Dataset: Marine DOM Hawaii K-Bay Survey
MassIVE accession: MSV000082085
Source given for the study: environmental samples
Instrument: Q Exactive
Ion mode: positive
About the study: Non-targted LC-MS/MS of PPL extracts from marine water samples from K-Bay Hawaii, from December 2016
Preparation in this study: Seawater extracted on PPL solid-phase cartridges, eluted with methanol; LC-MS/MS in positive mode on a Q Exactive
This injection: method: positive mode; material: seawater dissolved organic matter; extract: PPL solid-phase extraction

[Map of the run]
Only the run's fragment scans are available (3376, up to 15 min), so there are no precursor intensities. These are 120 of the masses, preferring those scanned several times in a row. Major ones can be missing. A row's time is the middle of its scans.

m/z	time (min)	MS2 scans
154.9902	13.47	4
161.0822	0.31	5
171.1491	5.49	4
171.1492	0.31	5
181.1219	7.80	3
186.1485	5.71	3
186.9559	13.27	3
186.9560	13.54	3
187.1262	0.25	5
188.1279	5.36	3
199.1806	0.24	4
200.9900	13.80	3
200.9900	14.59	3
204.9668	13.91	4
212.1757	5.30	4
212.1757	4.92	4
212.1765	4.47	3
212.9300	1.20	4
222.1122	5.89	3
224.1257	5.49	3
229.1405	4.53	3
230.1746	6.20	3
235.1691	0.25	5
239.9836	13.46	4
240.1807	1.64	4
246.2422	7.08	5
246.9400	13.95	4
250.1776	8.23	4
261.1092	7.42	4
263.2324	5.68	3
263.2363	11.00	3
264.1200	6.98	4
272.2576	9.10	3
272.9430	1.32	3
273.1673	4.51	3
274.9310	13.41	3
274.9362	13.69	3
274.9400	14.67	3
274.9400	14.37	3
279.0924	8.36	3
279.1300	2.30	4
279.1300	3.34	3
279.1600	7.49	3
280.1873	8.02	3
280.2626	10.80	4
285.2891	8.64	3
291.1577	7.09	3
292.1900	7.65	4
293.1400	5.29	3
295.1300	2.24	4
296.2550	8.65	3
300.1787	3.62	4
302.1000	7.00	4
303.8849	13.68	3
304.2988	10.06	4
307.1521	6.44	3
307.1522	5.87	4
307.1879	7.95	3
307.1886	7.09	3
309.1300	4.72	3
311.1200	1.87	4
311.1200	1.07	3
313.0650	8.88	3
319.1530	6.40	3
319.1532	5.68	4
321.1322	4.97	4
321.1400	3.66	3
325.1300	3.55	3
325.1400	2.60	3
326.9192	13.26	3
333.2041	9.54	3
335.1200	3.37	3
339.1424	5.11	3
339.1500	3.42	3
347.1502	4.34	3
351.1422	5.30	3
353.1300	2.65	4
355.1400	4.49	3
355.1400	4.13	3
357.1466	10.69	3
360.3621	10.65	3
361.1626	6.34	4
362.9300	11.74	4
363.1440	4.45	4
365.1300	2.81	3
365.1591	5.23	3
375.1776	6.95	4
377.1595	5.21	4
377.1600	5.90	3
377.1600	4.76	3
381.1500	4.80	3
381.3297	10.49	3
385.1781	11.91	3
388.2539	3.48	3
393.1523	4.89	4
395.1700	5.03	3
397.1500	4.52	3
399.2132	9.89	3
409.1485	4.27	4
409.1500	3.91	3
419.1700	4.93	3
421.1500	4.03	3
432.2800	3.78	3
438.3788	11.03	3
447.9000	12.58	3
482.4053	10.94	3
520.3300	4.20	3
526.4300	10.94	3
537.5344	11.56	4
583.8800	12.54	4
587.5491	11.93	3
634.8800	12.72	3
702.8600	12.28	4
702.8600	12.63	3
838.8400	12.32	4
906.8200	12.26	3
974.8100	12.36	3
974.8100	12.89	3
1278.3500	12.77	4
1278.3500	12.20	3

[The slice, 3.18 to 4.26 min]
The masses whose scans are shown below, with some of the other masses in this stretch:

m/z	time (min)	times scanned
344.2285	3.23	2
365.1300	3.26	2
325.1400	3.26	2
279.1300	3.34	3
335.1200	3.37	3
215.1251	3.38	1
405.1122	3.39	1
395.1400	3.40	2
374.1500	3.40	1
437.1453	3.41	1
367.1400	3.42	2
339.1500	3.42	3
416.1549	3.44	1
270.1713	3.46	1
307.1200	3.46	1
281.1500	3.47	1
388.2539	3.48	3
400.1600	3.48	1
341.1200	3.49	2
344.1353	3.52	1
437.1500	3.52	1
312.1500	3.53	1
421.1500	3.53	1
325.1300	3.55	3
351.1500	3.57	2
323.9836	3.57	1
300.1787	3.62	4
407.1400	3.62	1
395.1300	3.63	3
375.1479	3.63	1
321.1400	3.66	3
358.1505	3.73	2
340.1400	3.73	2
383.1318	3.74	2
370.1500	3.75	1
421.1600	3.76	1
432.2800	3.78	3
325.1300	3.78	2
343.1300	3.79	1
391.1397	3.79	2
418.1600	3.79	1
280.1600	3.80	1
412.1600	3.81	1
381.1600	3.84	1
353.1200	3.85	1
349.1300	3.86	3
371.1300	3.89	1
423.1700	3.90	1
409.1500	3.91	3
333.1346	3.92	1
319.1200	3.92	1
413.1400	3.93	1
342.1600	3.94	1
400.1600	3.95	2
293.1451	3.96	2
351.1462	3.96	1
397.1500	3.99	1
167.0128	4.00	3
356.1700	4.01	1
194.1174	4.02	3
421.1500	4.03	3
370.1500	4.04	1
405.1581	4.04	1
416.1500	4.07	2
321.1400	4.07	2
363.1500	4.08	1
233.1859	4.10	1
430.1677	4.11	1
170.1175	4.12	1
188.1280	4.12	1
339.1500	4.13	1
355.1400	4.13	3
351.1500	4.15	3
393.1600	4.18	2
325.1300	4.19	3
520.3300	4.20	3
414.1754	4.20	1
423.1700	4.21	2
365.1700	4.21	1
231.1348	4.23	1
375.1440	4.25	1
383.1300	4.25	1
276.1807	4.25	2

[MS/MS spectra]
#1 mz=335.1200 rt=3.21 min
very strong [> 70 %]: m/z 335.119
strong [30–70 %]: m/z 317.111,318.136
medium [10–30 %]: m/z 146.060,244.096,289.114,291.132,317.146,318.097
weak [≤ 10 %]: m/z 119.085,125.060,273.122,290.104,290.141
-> Ion formula probably C17H17F2N2O3+.
Fragment ions:
119.085: C9H11+
125.060: C7H9O2+
146.060: C9H8NO+
244.096: C14H14NO3+ (loss of C3H3F2N)
273.122: C15H17N2O3+ (loss of C2F2)
289.114: C16H15F2N2O+ (loss of CH2O2)
317.111: C17H15F2N2O2+ (loss of H2O)
335.119: precursor

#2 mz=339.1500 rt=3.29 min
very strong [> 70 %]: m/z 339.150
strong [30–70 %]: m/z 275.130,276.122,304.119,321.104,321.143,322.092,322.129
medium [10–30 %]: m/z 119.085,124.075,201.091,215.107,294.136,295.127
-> By mass alone: 119.085 C9H11+.

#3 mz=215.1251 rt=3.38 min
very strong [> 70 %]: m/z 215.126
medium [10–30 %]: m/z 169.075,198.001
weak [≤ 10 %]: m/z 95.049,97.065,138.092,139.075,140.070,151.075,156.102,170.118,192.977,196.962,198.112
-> Ion formula probably C9H20NaO4+. Another ion of the same compound would help confirm this.

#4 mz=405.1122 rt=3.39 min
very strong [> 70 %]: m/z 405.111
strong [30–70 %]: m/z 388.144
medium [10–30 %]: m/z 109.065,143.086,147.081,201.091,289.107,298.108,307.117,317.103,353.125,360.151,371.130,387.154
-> By mass alone: 143.086 C11H11+, 109.065 C7H9O+.

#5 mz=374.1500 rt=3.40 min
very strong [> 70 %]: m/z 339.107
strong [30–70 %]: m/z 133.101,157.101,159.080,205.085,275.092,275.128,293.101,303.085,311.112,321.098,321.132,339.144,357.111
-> Probably not a sample metabolite as such: calcium adduct ion, CaC15H28NO7+. This scan alone may not settle the call.

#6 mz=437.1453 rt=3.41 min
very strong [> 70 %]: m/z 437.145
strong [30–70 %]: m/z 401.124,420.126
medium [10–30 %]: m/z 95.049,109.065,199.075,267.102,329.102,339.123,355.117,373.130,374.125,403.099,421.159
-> Ion formula probably C21H25O10+. This scan alone may not settle the call.

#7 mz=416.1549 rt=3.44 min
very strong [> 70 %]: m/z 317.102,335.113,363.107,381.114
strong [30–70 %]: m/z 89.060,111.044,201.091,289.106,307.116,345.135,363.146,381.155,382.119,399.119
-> C18H26NO10+; most likely C18H22O10 as [M+NH4]+. No structure assigned.
Fragment ions:
89.060: C4H9O2+
111.044: C6H7O2+
201.091: C13H13O2+
289.106: C16H17O5+
317.102: C17H17O6+
335.113: C17H19O7+
363.107: C18H19O8+ (loss of 2 H2O + NH3)

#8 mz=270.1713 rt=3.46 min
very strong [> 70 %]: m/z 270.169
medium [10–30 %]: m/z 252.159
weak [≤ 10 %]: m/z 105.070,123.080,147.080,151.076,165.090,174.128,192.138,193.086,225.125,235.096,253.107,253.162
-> By mass alone: 105.070 C8H9+.

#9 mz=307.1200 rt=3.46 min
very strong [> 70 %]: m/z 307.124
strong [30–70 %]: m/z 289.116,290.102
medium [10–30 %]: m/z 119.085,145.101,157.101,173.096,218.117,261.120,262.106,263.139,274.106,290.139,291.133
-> By mass alone: 157.101 C12H13+, 145.101 C11H13+, 119.085 C9H11+.

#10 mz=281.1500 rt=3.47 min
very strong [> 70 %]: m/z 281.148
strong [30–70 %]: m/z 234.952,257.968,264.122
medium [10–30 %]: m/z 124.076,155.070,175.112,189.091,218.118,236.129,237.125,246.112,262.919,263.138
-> Ion formula probably C14H21N2O4+. This scan alone may not settle the call.
Fragment ions:
124.076: C7H10NO+
155.070: C8H11O3+
175.112: C12H15O+
189.091: C12H13O2+ (loss of C2H8N2O2)
218.118: C13H16NO2+ (loss of CH5NO2)
246.112: C14H16NO3+ (loss of H2O + NH3)
281.148: precursor

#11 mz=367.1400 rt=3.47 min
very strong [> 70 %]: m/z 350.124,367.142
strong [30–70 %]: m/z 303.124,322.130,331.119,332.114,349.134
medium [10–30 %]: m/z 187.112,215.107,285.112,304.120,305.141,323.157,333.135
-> Probably not a sample metabolite as such: calcium adduct ion, CaC15H28O6Na+.

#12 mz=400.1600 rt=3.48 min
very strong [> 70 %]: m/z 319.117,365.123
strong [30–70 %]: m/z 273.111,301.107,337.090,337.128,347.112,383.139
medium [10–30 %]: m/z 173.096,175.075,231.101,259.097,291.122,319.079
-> C18H26NO9+; most likely C18H22O9 as [M+NH4]+. No structure assigned.
Fragment ions:
173.096: C12H13O+
175.075: C11H11O2+
231.101: C14H15O3+
259.097: C15H15O4+
291.122: C16H19O5+
301.107: C17H17O5+
319.117: C17H19O6+
337.128: C17H21O7+ (loss of CH5NO2)
347.112: C18H19O7+ (loss of 2 H2O + NH3)
365.123: C18H21O8+ (loss of H2O + NH3)

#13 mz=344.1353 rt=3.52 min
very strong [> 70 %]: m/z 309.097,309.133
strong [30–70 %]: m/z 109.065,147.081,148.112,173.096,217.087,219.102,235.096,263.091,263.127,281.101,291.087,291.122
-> The ion is C15H22NO8+.
Fragment ions:
109.065: C7H9O+
147.081: C10H11O+
173.096: C12H13O+
217.087: C13H13O3+
219.102: C13H15O3+
235.096: C13H15O4+
263.091: C14H15O5+
281.101: C14H17O6+ (loss of CH5NO2)
291.087: C15H15O6+ (loss of 2 H2O + NH3)
309.097: C15H17O7+ (loss of H2O + NH3)

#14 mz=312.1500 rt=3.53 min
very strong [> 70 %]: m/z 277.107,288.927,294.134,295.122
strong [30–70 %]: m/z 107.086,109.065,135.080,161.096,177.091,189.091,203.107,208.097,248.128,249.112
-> By mass alone: 109.065 C7H9O+, 107.086 C8H11+.

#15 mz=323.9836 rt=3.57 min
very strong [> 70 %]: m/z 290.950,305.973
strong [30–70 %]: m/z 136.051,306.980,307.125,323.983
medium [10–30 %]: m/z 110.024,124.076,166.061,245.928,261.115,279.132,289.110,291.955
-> Precursor loses H2O to 305.973. By mass alone: 110.024 C5H4NO2+.

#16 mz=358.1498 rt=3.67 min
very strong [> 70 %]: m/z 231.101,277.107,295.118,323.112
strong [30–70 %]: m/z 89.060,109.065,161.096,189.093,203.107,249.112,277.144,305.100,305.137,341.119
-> C16H24NO8+; most likely C16H20O8 as [M+NH4]+. No structure assigned.
Fragment ions:
89.060: C4H9O2+
109.065: C7H9O+
161.096: C11H13O+
203.107: C13H15O2+
231.101: C14H15O3+
249.112: C14H17O4+
277.107: C15H17O5+
295.118: C15H19O6+ (loss of CH5NO2)
323.112: C16H19O7+ (loss of H2O + NH3)

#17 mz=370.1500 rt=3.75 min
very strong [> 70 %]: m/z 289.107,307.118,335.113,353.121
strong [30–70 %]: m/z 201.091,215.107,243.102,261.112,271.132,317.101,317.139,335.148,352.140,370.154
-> The ion is C17H24NO8+.
Fragment ions:
201.091: C13H13O2+
215.107: C14H15O2+
243.102: C15H15O3+
261.112: C15H17O4+
289.107: C16H17O5+
307.118: C16H19O6+ (loss of CH5NO2)
317.101: C17H17O6+ (loss of 2 H2O + NH3)
335.113: C17H19O7+ (loss of H2O + NH3)
352.140: C17H22NO7+ (loss of H2O)

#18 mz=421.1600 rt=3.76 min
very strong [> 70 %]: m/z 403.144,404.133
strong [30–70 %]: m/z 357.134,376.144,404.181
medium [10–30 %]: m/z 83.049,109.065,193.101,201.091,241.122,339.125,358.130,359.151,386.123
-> Precursor loses H2O + NH3 to 386.123. By mass alone: 109.065 C7H9O+, 83.049 C5H7O+.

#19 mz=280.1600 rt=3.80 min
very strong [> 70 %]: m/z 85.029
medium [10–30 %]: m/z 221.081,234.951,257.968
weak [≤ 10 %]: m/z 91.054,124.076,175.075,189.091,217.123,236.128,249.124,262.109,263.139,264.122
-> Not annotated.

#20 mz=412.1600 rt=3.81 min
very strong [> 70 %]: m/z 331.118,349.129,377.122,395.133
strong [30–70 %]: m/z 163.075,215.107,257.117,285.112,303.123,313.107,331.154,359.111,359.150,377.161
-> C19H26NO9+; most likely C19H22O9 as [M+NH4]+. No structure assigned.
Fragment ions:
163.075: C10H11O2+
215.107: C14H15O2+
257.117: C16H17O3+
285.112: C17H17O4+
303.123: C17H19O5+
313.107: C18H17O5+
331.118: C18H19O6+
349.129: C18H21O7+ (loss of CH5NO2)
377.122: C19H21O8+ (loss of H2O + NH3)
395.133: C19H23O9+ (loss of NH3)

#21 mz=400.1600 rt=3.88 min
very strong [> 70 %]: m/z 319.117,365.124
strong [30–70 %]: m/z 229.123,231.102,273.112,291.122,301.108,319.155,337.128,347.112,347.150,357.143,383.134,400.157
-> The ion is C18H26NO9+.
Fragment ions:
229.123: C15H17O2+
231.102: C14H15O3+
273.112: C16H17O4+
291.122: C16H19O5+
301.108: C17H17O5+
319.117: C17H19O6+
337.128: C17H21O7+ (loss of CH5NO2)
347.112: C18H19O7+ (loss of 2 H2O + NH3)
357.143: C16H23NO8+•
365.124: C18H21O8+ (loss of H2O + NH3)
383.134: C18H23O9+ (loss of NH3)
400.157: precursor

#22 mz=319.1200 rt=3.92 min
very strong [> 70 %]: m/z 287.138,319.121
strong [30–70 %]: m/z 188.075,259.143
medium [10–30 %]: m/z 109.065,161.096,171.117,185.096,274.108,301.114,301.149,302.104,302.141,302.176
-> By mass alone: 171.117 C13H15+, 109.065 C7H9O+.

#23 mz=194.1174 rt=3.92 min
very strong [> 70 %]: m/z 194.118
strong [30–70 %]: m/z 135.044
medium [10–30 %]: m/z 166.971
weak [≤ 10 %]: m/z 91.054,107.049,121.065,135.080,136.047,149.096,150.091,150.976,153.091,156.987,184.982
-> The ion is C11H16NO2+.
Fragment ions:
91.054: C7H7+
107.049: C7H7O+ (loss of C4H9NO)
121.065: C8H9O+ (loss of C3H7NO)
135.044: C8H7O2+ (loss of C3H9N)
135.080: C9H11O+ (loss of C2H5NO)
149.096: C10H13O+ (loss of CH3NO)
194.118: precursor

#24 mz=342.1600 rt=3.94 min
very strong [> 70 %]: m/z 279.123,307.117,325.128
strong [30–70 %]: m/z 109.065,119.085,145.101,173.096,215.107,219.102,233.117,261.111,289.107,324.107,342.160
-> Probably not a sample metabolite as such: calcium adduct ion, CaC16H27N2O2Na+.

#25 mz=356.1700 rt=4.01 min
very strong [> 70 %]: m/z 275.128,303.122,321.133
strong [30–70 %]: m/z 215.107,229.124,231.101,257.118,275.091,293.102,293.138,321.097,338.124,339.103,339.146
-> Ranked ion formulas (unconfirmed): C17H26NO7+, score 0.76. The first would be C17H22O7 as [M+NH4]+. If C17H26NO7+: fragment formulas: 321.133 C17H21O6+, 303.122 C17H19O5+, 293.138 C16H21O5+, 293.102 C15H17O6+, 275.128 C16H19O4+, 275.091 C15H15O5+, 257.118 C16H17O3+, 231.101 C14H15O3+, 215.107 C14H15O2+. Precursor loses H2O + NH3 to 321.133.

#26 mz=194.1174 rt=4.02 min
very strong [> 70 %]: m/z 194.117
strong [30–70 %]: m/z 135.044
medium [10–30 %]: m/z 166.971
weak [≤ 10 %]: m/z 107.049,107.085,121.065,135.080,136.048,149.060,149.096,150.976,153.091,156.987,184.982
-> The ion is C11H16NO2+.
Fragment ions:
107.049: C7H7O+ (loss of C4H9NO)
135.044: C8H7O2+ (loss of C3H9N)
135.080: C9H11O+ (loss of C2H5NO)
149.060: C9H9O2+ (loss of C2H7N)
149.096: C10H13O+ (loss of CH3NO)
153.091: C9H13O2+ (loss of C2H3N)
194.117: precursor

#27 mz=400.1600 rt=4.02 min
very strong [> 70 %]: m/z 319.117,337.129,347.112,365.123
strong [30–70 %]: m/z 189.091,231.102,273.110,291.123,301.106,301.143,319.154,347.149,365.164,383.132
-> The ion is C18H26NO9+.
Fragment ions:
189.091: C12H13O2+
231.102: C14H15O3+
291.123: C16H19O5+
301.106: C17H17O5+
319.117: C17H19O6+
337.129: C17H21O7+ (loss of CH5NO2)
347.112: C18H19O7+ (loss of 2 H2O + NH3)
365.123: C18H21O8+ (loss of H2O + NH3)
383.132: C18H23O9+ (loss of NH3)

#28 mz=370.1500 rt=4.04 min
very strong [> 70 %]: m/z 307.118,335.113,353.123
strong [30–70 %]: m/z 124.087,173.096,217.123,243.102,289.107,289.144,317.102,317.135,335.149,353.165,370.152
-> C17H24NO8+; most likely C17H20O8 as [M+NH4]+. No structure assigned.
Fragment ions:
173.096: C12H13O+
217.123: C14H17O2+
243.102: C15H15O3+
289.107: C16H17O5+
307.118: C16H19O6+ (loss of CH5NO2)
317.102: C17H17O6+ (loss of 2 H2O + NH3)
335.113: C17H19O7+ (loss of H2O + NH3)
353.123: C17H21O8+ (loss of NH3)
370.152: precursor

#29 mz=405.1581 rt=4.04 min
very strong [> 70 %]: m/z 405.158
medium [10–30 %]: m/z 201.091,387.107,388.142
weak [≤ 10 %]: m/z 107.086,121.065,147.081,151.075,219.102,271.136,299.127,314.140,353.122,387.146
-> By mass alone: 121.065 C8H9O+, 107.086 C8H11+.

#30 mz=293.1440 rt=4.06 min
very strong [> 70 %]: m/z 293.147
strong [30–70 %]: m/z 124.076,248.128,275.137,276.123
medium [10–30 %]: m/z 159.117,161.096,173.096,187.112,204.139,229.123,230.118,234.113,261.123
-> By mass alone: 124.076 C7H10NO+.

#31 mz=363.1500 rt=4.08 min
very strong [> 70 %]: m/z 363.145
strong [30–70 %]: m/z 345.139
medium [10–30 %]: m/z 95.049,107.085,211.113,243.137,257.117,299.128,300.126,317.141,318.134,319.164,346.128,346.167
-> Precursor loses H2O to 345.139. By mass alone: 107.085 C8H11+, 95.049 C6H7O+.

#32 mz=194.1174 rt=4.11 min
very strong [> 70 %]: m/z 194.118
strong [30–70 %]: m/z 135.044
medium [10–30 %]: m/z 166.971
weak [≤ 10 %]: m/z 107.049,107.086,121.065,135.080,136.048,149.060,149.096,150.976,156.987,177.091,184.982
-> The ion is C11H16NO2+.
Fragment ions:
107.049: C7H7O+ (loss of C4H9NO)
121.065: C8H9O+ (loss of C3H7NO)
135.044: C8H7O2+ (loss of C3H9N)
135.080: C9H11O+ (loss of C2H5NO)
149.060: C9H9O2+ (loss of C2H7N)
149.096: C10H13O+ (loss of CH3NO)
194.118: precursor

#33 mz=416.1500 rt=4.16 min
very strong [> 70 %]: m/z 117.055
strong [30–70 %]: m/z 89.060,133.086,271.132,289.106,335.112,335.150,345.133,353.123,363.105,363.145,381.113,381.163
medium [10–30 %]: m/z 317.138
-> Precursor loses H2O + NH3 to 381.113. By mass alone: 133.086 C6H13O3+, 117.055 C5H9O3+, 89.060 C4H9O2+. Possible markers: 133.086 (polyethylene glycol unit), 89.060 (polyethylene glycol unit).

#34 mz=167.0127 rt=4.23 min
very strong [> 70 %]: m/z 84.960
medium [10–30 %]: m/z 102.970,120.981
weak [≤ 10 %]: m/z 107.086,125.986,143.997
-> Likely inorganic or metal-containing ion.

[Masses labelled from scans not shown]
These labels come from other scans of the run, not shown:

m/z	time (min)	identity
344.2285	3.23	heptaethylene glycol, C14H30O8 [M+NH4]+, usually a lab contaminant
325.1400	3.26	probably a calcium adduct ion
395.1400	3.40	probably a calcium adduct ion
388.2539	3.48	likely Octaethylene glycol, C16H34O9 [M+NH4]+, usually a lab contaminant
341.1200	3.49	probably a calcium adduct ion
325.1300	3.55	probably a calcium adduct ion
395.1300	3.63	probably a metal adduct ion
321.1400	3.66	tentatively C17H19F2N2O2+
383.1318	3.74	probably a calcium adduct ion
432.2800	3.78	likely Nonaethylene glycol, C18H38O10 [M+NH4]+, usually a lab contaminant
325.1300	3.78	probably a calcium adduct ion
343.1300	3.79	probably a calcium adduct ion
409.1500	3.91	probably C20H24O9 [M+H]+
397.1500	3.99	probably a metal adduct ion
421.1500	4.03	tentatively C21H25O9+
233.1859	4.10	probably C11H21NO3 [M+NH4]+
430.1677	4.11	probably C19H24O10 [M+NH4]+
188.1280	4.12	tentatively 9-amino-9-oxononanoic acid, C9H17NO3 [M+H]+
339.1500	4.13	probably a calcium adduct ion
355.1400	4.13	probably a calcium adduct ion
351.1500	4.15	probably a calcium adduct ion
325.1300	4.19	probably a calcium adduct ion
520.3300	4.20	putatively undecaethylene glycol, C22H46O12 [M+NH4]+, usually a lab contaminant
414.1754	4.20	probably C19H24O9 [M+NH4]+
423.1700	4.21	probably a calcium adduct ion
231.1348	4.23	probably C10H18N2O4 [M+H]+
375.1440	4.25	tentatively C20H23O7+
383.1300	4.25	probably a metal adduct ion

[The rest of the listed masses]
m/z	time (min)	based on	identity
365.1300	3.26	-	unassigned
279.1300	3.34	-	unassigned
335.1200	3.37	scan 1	tentatively C17H17F2N2O3+
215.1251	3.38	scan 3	tentatively C9H20NaO4+
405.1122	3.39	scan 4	unassigned
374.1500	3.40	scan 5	probably a calcium adduct ion
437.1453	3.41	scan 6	tentatively C21H25O10+
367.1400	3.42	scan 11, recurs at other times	probably a calcium adduct ion (perhaps background, or a peak's tail)
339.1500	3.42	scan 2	unassigned
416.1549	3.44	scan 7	probably C18H22O10 [M+NH4]+
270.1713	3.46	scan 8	unassigned
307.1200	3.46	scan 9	unassigned
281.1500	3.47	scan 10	tentatively C14H21N2O4+
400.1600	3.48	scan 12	probably C18H22O9 [M+NH4]+
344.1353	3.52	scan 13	C15H22NO8+
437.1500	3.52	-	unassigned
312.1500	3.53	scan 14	unassigned
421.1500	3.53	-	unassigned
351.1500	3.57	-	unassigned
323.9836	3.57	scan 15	unassigned
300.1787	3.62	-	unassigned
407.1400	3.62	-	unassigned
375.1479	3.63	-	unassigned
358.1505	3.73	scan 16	probably C16H20O8 [M+NH4]+
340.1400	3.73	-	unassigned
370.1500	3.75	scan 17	C17H24NO8+
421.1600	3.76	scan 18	unassigned
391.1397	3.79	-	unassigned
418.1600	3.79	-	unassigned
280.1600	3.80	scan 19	unassigned
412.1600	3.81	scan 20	probably C19H22O9 [M+NH4]+
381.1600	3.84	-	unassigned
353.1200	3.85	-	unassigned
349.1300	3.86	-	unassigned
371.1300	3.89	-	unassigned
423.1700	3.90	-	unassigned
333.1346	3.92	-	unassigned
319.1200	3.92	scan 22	unassigned
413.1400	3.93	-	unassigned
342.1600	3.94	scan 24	probably a calcium adduct ion
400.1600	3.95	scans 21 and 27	C18H26NO9+
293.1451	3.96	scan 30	unassigned
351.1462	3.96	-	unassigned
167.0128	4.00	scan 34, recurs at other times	probably an inorganic or metal-containing ion (perhaps background, or a peak's tail)
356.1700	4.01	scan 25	unassigned
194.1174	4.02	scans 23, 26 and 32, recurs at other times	C11H16NO2+ (perhaps background, or a peak's tail)
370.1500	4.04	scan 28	probably C17H20O8 [M+NH4]+
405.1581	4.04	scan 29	unassigned
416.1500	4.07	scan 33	unassigned
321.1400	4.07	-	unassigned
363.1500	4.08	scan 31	unassigned
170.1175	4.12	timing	probably [M+H-H2O]+ of the molecule that gives 188.1280 (tentatively 9-amino-9-oxononanoic acid)
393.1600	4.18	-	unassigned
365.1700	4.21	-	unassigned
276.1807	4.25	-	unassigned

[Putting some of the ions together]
- At 4.12 min, 2 masses probably come from one molecule, tentatively 9-amino-9-oxononanoic acid (C9H17NO3): 188.1280 [M+H]+ and 170.1175 [M+H-H2O]+.